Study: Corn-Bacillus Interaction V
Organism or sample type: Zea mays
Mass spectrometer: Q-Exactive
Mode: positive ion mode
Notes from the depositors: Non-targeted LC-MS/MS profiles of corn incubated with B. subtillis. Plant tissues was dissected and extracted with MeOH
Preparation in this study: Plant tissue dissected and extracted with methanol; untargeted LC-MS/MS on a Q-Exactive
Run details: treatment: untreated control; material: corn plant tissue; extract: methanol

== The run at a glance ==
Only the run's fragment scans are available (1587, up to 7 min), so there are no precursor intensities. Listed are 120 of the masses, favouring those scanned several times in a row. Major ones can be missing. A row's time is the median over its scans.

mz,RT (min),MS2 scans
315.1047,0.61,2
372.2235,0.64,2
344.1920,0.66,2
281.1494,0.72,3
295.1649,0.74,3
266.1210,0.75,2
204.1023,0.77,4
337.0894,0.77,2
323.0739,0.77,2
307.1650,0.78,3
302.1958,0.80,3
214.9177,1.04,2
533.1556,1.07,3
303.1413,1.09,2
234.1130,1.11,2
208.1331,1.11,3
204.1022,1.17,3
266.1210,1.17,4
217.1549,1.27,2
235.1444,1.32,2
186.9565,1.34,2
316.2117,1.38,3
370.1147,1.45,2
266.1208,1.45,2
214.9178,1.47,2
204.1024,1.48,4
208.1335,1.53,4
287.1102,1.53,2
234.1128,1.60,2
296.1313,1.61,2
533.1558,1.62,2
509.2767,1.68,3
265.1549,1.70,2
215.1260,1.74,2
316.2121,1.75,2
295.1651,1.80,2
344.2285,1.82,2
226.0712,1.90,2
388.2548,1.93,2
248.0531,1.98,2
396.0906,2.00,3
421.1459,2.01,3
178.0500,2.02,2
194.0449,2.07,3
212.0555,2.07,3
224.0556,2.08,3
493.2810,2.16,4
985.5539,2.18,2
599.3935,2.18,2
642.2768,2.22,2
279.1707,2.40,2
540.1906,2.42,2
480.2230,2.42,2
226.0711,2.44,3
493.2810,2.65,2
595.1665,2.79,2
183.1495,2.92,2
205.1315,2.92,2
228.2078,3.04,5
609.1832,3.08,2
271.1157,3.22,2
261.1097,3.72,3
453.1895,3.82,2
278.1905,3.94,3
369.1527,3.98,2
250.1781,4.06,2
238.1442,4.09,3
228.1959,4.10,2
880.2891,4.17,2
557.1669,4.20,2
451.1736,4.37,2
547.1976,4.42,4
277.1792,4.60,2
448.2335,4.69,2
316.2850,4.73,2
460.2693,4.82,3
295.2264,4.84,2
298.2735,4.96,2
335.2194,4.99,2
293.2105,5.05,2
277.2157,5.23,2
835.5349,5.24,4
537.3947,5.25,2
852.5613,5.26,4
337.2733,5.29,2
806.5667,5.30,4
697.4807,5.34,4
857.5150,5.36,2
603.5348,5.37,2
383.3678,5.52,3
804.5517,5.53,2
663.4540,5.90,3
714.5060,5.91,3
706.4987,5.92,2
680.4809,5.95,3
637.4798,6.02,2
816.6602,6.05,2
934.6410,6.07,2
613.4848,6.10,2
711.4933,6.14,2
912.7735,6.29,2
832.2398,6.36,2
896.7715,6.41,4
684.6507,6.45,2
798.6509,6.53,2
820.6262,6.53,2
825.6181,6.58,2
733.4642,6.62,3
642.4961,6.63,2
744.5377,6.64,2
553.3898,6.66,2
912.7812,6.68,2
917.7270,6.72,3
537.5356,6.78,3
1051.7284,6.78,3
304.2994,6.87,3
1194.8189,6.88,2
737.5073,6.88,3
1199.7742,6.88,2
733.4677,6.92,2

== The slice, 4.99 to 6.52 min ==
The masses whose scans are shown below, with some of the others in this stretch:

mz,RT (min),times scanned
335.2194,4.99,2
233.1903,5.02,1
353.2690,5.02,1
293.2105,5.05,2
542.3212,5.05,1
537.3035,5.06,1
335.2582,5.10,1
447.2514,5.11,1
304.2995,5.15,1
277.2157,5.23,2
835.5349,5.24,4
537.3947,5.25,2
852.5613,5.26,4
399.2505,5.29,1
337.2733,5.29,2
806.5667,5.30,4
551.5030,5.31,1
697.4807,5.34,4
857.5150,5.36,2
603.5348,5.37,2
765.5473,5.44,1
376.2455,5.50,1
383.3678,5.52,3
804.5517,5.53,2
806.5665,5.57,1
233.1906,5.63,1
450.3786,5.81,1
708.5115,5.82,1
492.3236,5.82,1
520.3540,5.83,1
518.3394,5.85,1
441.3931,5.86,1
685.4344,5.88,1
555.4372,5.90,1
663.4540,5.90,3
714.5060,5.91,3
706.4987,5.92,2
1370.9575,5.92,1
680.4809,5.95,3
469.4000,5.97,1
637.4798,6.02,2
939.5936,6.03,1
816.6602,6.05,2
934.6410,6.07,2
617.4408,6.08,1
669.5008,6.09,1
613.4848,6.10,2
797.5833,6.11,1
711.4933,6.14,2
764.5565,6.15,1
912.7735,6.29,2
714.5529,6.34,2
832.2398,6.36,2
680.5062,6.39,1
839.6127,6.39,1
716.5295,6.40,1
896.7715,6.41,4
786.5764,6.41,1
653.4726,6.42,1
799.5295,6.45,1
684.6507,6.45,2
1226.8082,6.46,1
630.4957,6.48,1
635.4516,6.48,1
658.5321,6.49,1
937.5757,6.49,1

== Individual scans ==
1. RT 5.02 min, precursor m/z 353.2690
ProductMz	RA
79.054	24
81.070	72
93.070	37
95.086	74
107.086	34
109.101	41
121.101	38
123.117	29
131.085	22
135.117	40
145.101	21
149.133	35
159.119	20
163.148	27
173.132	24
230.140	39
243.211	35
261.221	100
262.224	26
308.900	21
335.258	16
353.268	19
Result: A weak lead: MG 18:3, C21H36O4, [M+H]+.
Peak formulas, by exact mass:
  353.268 C21H37O4+ (precursor)
  335.258 C21H35O3+ loss of H2O
  261.221 C18H29O+ loss of C3H8O3
  243.211 C18H27+
  173.132 C13H17+
  163.148 C12H19+
  149.133 C11H17+
  145.101 C11H13+
  135.117 C10H15+
  131.085 C10H11+
  123.117 C9H15+
  121.101 C9H13+
  109.101 C8H13+
  107.086 C8H11+
  95.086 C7H11+
  93.070 C7H9+
  81.070 C6H9+
  79.054 C6H7+

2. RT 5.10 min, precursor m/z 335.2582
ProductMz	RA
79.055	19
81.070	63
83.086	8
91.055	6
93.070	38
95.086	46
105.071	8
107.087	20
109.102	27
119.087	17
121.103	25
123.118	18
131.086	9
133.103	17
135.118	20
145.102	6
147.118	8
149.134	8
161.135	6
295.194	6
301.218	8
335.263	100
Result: Elutes with scan 1, and together they fit one molecule, C21H36O4, as [M+H]+ there and [M+H-H2O]+ here. Going by this scan only: Candidate ion formulas, none certain: C21H35O3+ 0.31. Small ions: 95.086 C7H11+, 93.070 C7H9+, 91.055 C7H7+, 83.086 C6H11+, 81.070 C6H9+.

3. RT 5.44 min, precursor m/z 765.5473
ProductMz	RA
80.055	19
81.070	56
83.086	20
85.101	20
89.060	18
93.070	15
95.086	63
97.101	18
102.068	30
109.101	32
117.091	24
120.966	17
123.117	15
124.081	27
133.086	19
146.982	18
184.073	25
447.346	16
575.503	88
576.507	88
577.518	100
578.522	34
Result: Small ions: 133.086 C6H13O3+, 123.117 C9H15+, 117.091 C6H13O2+, 109.101 C8H13+, 97.101 C7H13+, 95.086 C7H11+, 93.070 C7H9+, 89.060 C4H9O2+, 85.101 C6H13+, 83.086 C6H11+, 81.070 C6H9+. Possible markers: 133.086 (polyethylene glycol unit), 89.060 (polyethylene glycol unit).

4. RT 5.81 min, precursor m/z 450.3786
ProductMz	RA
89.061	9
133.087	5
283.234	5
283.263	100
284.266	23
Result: Tentative composition C24H52NO6+. A better scan would help confirm this. Some main peaks are unassigned, so the spectrum may be mixed.

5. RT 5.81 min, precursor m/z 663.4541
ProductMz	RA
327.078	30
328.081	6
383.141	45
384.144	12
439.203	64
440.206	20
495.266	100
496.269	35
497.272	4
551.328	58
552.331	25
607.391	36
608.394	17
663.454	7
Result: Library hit: Tris(2,4-di-tert-butylphenyl)phosphate; C42H63O4P; [M+H]+; CC(C)(C)c1ccc(OP(=O)(Oc2ccc(C(C)(C)C)cc2C(C)(C)C)Oc2ccc(C(C)(C)C)cc2C(C)(C)C)c(C(C)(C)C)c1.
Peak formulas, by exact mass:
  663.454 C42H64O4P+ (precursor)
  607.391 C38H56O4P+ loss of C4H8
  551.328 C34H48O4P+
  495.266 C30H40O4P+
  439.203 C26H32O4P+
  383.141 C22H24O4P+
  327.078 C18H16O4P+

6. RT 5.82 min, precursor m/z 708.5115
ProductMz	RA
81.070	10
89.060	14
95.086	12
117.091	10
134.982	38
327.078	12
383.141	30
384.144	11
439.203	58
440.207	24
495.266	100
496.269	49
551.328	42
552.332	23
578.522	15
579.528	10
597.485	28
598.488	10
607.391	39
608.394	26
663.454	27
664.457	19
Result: Neutral losses: C2H7N to 663.454. Small ions: 117.091 C6H13O2+, 95.086 C7H11+, 89.060 C4H9O2+, 81.070 C6H9+.

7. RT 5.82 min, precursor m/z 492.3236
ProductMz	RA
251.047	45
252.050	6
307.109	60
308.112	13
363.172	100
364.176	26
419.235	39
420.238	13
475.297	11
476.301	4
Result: [M+NH4]+ of C28H43O4P; best candidate, uncertain: bis(2,4-ditert-butylphenyl) hydrogen phosphate, CC(C)(C)c1ccc(OP(=O)(O)Oc2ccc(C(C)(C)C)cc2C(C)(C)C)c(C(C)(C)C)c1. Class: Organic phosphoric acids and derivatives.
Peak formulas, by exact mass:
  475.297 C28H44O4P+ loss of NH3
  419.235 C24H36O4P+ loss of C4H11N
  363.172 C20H28O4P+
  307.109 C16H20O4P+
  251.047 C12H12O4P+
Possible structures for C28H43O4P [M+NH4]+ (probability):
  bis(2,4-ditert-butylphenyl) hydrogen phosphate, CC(C)(C)c1ccc(OP(=O)(O)Oc2ccc(C(C)(C)C)cc2C(C)(C)C)c(C(C)(C)C)c1 (0.64)
  bis(2,6-ditert-butylphenyl) hydrogen phosphate, CC(C)(C)c1cccc(C(C)(C)C)c1OP(=O)(O)Oc1c(C(C)(C)C)cccc1C(C)(C)C (0.04)
  bis(3,5-ditert-butylphenyl) hydrogen phosphate, CC(C)(C)c1cc(OP(=O)(O)Oc2cc(C(C)(C)C)cc(C(C)(C)C)c2)cc(C(C)(C)C)c1 (0.03)
  other (0.29)

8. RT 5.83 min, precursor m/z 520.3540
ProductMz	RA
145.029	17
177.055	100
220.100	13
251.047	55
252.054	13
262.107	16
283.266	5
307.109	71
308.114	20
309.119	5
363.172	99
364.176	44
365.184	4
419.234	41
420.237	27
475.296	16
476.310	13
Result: Tentative composition C30H51NO4P+.
Peak formulas, by exact mass:
  475.296 C28H44O4P+ loss of C2H7N
  419.234 C24H36O4P+
  363.172 C20H28O4P+
  307.109 C16H20O4P+
  252.054 C12H13O4P+•
  251.047 C12H12O4P+

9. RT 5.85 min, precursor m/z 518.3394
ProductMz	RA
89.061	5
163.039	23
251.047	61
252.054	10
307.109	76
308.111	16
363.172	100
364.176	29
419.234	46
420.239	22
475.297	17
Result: Tentative composition C30H49NO4P+.
Peak formulas, by exact mass:
  475.297 C28H44O4P+ loss of C2H5N
  419.234 C24H36O4P+ loss of C6H13N
  363.172 C20H28O4P+
  307.109 C16H20O4P+
  251.047 C12H12O4P+

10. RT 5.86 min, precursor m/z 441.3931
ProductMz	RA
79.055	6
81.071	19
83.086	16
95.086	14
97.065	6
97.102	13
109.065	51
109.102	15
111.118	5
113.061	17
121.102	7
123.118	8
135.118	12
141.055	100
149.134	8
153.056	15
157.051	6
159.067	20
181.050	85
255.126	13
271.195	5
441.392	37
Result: Likely the lipid MG 24:1 (C27H52O4, [M+H]+).
Peak formulas, by exact mass:
  441.392 C27H53O4+ (precursor)
  141.055 C7H9O3+
  113.061 C6H9O2+
  109.102 C8H13+
  109.065 C7H9O+
  97.102 C7H13+
  97.065 C6H9O+
  95.086 C7H11+
  83.086 C6H11+
  81.071 C6H9+
  79.055 C6H7+

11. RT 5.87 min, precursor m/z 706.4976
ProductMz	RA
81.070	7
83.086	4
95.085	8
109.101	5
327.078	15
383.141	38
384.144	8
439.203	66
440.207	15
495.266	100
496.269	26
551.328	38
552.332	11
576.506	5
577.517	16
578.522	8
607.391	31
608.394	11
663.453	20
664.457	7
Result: Small ions: 95.085 C7H11+, 81.070 C6H9+.

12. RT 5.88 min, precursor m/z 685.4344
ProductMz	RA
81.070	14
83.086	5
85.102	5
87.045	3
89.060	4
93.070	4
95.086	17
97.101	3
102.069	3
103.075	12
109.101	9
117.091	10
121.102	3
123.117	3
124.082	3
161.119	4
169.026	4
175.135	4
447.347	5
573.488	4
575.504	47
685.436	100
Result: Elutes with scan 5, and the two masses fit one molecule, C42H63O4P, as [M+H]+ there and [M+Na]+ here. That would make the ion C42H63NaO4P+.

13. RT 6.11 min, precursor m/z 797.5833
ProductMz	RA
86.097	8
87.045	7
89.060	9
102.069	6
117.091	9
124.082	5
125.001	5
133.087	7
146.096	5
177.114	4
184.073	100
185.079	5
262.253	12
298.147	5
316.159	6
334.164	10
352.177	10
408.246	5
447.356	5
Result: Tentative composition C44H82N2O8P+. This ion alone may not settle the call.
Peak formulas, by exact mass:
  262.253 C18H32N+
  184.073 C5H15NO4P+
  146.096 C10H12N+
  125.001 C2H6O4P+
  117.091 C6H13O2+
  87.045 C4H7O2+
  86.097 C5H12N+

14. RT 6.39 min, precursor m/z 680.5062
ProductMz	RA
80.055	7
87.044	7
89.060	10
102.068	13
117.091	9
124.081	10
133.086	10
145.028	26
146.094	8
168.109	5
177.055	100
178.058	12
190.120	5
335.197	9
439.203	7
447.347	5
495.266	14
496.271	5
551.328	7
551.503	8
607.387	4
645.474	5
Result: Tentative composition C39H70NO8+.
Peak formulas, by exact mass:
  645.474 C39H65O7+ loss of H2O + NH3
  551.503 C35H67O4+
  447.347 C28H47O4+
  177.055 C10H9O3+
  145.028 C9H5O2+
  117.091 C6H13O2+
  87.044 C4H7O2+
Possible structures for C39H66O8 [M+NH4]+ (probability):
  COc1cc(C=CC(=O)OCCCCCCCCCCCCCCCCCCCCCCCCCC(=O)OCC(O)CO)ccc1O (0.38)
  COc1cc(C=CC(=O)OCC(O)COC(=O)CCCCCCCCCCCCCCCCCCCCCCCCCO)ccc1O (in silico) (0.04)
  other (0.58)

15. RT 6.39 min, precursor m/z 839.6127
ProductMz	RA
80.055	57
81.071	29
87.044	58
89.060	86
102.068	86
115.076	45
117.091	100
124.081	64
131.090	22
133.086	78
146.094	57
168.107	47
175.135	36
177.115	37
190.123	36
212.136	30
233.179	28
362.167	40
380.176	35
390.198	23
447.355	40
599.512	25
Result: Small ions: 133.086 C6H13O3+, 117.091 C6H13O2+, 115.076 C6H11O2+, 89.060 C4H9O2+, 87.044 C4H7O2+. Possible markers: 133.086 (polyethylene glycol unit), 89.060 (polyethylene glycol unit).

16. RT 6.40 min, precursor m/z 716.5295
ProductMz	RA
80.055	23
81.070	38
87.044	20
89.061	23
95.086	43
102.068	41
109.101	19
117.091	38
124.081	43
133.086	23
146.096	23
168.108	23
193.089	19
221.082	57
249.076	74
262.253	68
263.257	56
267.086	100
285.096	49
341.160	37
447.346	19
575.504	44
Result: Small ions: 133.086 C6H13O3+, 117.091 C6H13O2+, 109.101 C8H13+, 95.086 C7H11+, 87.044 C4H7O2+, 81.070 C6H9+. Possible markers: 133.086 (polyethylene glycol unit).

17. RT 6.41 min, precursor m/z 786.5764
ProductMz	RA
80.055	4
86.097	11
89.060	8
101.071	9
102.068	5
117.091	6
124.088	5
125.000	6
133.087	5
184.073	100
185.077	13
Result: Small ions: 117.091 C6H13O2+, 101.071 C4H9N2O+, 89.060 C4H9O2+, 86.097 C5H12N+.

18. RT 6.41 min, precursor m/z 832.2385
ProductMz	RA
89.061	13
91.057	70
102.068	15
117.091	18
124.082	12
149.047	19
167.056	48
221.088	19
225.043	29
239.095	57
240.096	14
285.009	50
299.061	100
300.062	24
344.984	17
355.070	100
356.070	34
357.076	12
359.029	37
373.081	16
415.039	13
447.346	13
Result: Reads as siloxane background ion.

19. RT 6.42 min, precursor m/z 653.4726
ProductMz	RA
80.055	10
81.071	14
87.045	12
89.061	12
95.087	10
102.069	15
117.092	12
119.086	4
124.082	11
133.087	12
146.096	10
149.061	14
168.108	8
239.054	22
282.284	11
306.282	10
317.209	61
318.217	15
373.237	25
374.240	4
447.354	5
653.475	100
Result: Tentative composition C39H66NaO6+.
Peak formulas, by exact mass:
  653.475 C39H66NaO6+ (precursor)
  373.237 C23H33O4+
  317.209 C18H30NaO3+
  239.054 C11H11O6+
  119.086 C9H11+
  117.092 C6H13O2+
  87.045 C4H7O2+
  81.071 C6H9+

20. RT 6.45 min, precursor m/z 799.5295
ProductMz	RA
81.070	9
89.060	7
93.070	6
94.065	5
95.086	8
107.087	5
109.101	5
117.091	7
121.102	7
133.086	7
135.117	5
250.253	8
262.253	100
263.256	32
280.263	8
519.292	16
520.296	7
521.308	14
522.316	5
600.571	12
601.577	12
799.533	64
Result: Small ions: 133.086 C6H13O3+, 121.102 C9H13+, 117.091 C6H13O2+, 95.086 C7H11+, 94.065 C6H8N+, 93.070 C7H9+, 89.060 C4H9O2+, 81.070 C6H9+.

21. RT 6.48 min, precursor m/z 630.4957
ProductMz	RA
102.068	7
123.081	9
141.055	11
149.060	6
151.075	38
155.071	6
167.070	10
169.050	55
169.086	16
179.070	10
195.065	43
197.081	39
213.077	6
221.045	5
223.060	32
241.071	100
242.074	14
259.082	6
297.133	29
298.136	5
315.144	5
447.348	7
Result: Likely formula C35H64O8 ([M+NH4]+, ion C35H68NO8+).
Peak formulas, by exact mass:
  315.144 C15H23O7+
  297.133 C15H21O6+
  259.082 C11H15O7+
  241.071 C11H13O6+
  223.060 C11H11O5+
  221.045 C11H9O5+
  213.077 C10H13O5+
  197.081 C10H13O4+
  195.065 C10H11O4+
  179.070 C10H11O3+
  169.086 C9H13O3+
  169.050 C8H9O4+
  167.070 C9H11O3+
  155.071 C8H11O3+
  151.075 C9H11O2+
  149.060 C9H9O2+
  141.055 C7H9O3+
  123.081 C8H11O+

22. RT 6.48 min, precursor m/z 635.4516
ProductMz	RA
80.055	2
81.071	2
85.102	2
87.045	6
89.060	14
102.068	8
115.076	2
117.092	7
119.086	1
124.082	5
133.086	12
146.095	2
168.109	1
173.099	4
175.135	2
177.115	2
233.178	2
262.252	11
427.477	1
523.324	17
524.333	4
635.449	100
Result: Comes out with scan 21, and the two masses fit one molecule, C35H64O8, as [M+NH4]+ there and [M+Na]+ here. The ion is then C35H64NaO8+.
Peak formulas, by exact mass:
  635.449 C35H64NaO8+ (precursor)
  523.324 C27H48NaO8+
  119.086 C9H11+
  115.076 C6H11O2+
  87.045 C4H7O2+
  85.102 C6H13+
  81.071 C6H9+

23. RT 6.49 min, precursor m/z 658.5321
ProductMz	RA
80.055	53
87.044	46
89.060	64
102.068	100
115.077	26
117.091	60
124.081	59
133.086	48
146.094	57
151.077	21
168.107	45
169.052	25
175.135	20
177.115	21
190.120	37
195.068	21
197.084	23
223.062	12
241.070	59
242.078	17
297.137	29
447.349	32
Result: Small ions: 133.086 C6H13O3+, 117.091 C6H13O2+, 89.060 C4H9O2+, 87.044 C4H7O2+. Possible markers: 133.086 (polyethylene glycol unit), 89.060 (polyethylene glycol unit).

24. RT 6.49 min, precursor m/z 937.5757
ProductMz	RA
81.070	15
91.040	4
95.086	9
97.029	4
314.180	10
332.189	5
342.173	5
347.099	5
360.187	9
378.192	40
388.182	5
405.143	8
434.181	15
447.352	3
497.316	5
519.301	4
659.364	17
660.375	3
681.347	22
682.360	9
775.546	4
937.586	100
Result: Tentative composition C49H87NaO13P+. A better scan would help confirm this.
Peak formulas, by exact mass:
  937.586 C49H87NaO13P+ (precursor)
  497.316 C29H47NaO3P+
  405.143 C19H27NaO6P+
  388.182 C29H24O+•
  360.187 C28H24+•
  97.029 C5H5O2+
  95.086 C7H11+
  91.040 C3H7O3+
  81.070 C6H9+

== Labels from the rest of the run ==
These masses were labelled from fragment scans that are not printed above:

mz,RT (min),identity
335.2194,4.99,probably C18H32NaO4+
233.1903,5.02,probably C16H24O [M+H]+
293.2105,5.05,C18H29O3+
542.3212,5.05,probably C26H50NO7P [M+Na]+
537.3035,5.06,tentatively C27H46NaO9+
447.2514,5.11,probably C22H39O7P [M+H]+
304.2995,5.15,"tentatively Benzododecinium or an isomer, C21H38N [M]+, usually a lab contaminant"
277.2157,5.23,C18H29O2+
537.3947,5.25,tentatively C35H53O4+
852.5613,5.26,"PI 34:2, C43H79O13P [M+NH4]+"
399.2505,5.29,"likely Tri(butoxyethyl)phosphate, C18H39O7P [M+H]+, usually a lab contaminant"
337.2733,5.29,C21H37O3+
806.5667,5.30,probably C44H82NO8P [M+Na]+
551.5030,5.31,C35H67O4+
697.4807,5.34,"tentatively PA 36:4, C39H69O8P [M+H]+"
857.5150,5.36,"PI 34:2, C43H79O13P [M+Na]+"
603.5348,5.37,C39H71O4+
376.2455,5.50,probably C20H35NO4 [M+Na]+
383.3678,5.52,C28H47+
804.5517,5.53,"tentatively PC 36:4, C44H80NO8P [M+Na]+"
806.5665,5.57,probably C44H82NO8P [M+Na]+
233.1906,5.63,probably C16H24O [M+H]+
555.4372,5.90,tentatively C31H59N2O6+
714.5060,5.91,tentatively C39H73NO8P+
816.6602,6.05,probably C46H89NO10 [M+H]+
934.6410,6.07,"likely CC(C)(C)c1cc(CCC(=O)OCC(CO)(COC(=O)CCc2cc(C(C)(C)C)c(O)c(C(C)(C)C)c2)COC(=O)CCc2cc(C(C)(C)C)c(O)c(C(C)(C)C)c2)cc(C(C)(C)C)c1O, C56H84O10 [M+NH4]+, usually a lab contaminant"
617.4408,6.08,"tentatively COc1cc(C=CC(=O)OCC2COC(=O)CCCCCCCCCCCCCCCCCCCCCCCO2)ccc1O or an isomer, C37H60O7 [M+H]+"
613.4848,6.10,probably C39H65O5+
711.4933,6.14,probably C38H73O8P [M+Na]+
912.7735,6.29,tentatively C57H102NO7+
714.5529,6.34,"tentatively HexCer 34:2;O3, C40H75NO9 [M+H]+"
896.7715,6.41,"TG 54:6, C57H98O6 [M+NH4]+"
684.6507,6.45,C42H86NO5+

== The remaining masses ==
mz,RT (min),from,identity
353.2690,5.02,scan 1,"tentatively MG 18:3, C21H36O4 [M+H]+"
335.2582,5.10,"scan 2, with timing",probably [M+H-H2O]+ of the molecule that gives 353.2690 (tentatively MG 18:3)
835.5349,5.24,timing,probably [M+H]+ of the molecule that gives 852.5613 (PI 34:2)
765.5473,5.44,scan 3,not assigned
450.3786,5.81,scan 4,tentatively C24H52NO6+ (the spectrum may be mixed)
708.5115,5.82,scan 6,not assigned
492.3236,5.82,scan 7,"tentatively bis(2,4-ditert-butylphenyl) hydrogen phosphate, C28H43O4P [M+NH4]+, usually a lab contaminant"
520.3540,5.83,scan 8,tentatively C30H51NO4P+
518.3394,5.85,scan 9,tentatively C30H49NO4P+
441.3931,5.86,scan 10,"likely MG 24:1, C27H52O4 [M+H]+"
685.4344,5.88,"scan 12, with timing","probably [M+Na]+ of the molecule that gives 663.4540 (putatively Tris(2,4-di-tert-butylphenyl)phosphate), usually a lab contaminant"
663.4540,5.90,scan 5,"putatively Tris(2,4-di-tert-butylphenyl)phosphate, C42H63O4P [M+H]+, usually a lab contaminant"
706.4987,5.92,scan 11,not assigned
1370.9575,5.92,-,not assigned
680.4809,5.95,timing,"probably [M+NH4]+ of the molecule that gives 663.4540 (putatively Tris(2,4-di-tert-butylphenyl)phosphate), usually a lab contaminant"
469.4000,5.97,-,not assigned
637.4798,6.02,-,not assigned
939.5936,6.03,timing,"probably [M+Na]+ of the molecule that gives 934.6410 (C56H84O10), usually a lab contaminant"
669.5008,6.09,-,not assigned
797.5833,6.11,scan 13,tentatively C44H82N2O8P+
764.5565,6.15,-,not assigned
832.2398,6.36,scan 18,probably a siloxane background ion
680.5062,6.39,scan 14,tentatively C39H70NO8+
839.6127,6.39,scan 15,not assigned
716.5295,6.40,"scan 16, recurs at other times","not assigned (perhaps background, or a peak's tail)"
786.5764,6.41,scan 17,not assigned
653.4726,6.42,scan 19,tentatively C39H66NaO6+
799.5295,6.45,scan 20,not assigned
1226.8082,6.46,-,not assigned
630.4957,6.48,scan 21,probably C35H64O8 [M+NH4]+
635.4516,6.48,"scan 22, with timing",probably [M+Na]+ of the molecule that gives 630.4957 (C35H64O8)
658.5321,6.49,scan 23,not assigned
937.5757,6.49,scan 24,tentatively C49H87NaO13P+

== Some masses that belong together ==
- At 5.02 min, 2 masses probably come from one molecule, tentatively MG 18:3 (C21H36O4): 353.2690 [M+H]+ and 335.2582 [M+H-H2O]+.
- At 5.26 min, 2 masses probably come from one molecule, PI 34:2 (C43H79O13P): 852.5613 [M+NH4]+ and 835.5349 [M+H]+.
- At 5.90 min, 3 masses probably come from one molecule, putatively Tris(2,4-di-tert-butylphenyl)phosphate (C42H63O4P), usually a lab contaminant: 663.4540 [M+H]+, 685.4344 [M+Na]+ and 680.4809 [M+NH4]+.
- At 6.07 min, 2 masses probably come from one molecule, likely CC(C)(C)c1cc(CCC(=O)OCC(CO)(COC(=O)CCc2cc(C(C)(C)C)c(O)c(C(C)(C)C)c2)COC(=O)CCc2cc(C(C)(C)C)c(O)c(C(C)(C)C)c2)cc(C(C)(C)C)c1O (C56H84O10), usually a lab contaminant: 934.6410 [M+NH4]+ and 939.5936 [M+Na]+.
- At 6.48 min, 2 masses probably come from one molecule, C35H64O8: 630.4957 [M+NH4]+ and 635.4516 [M+Na]+.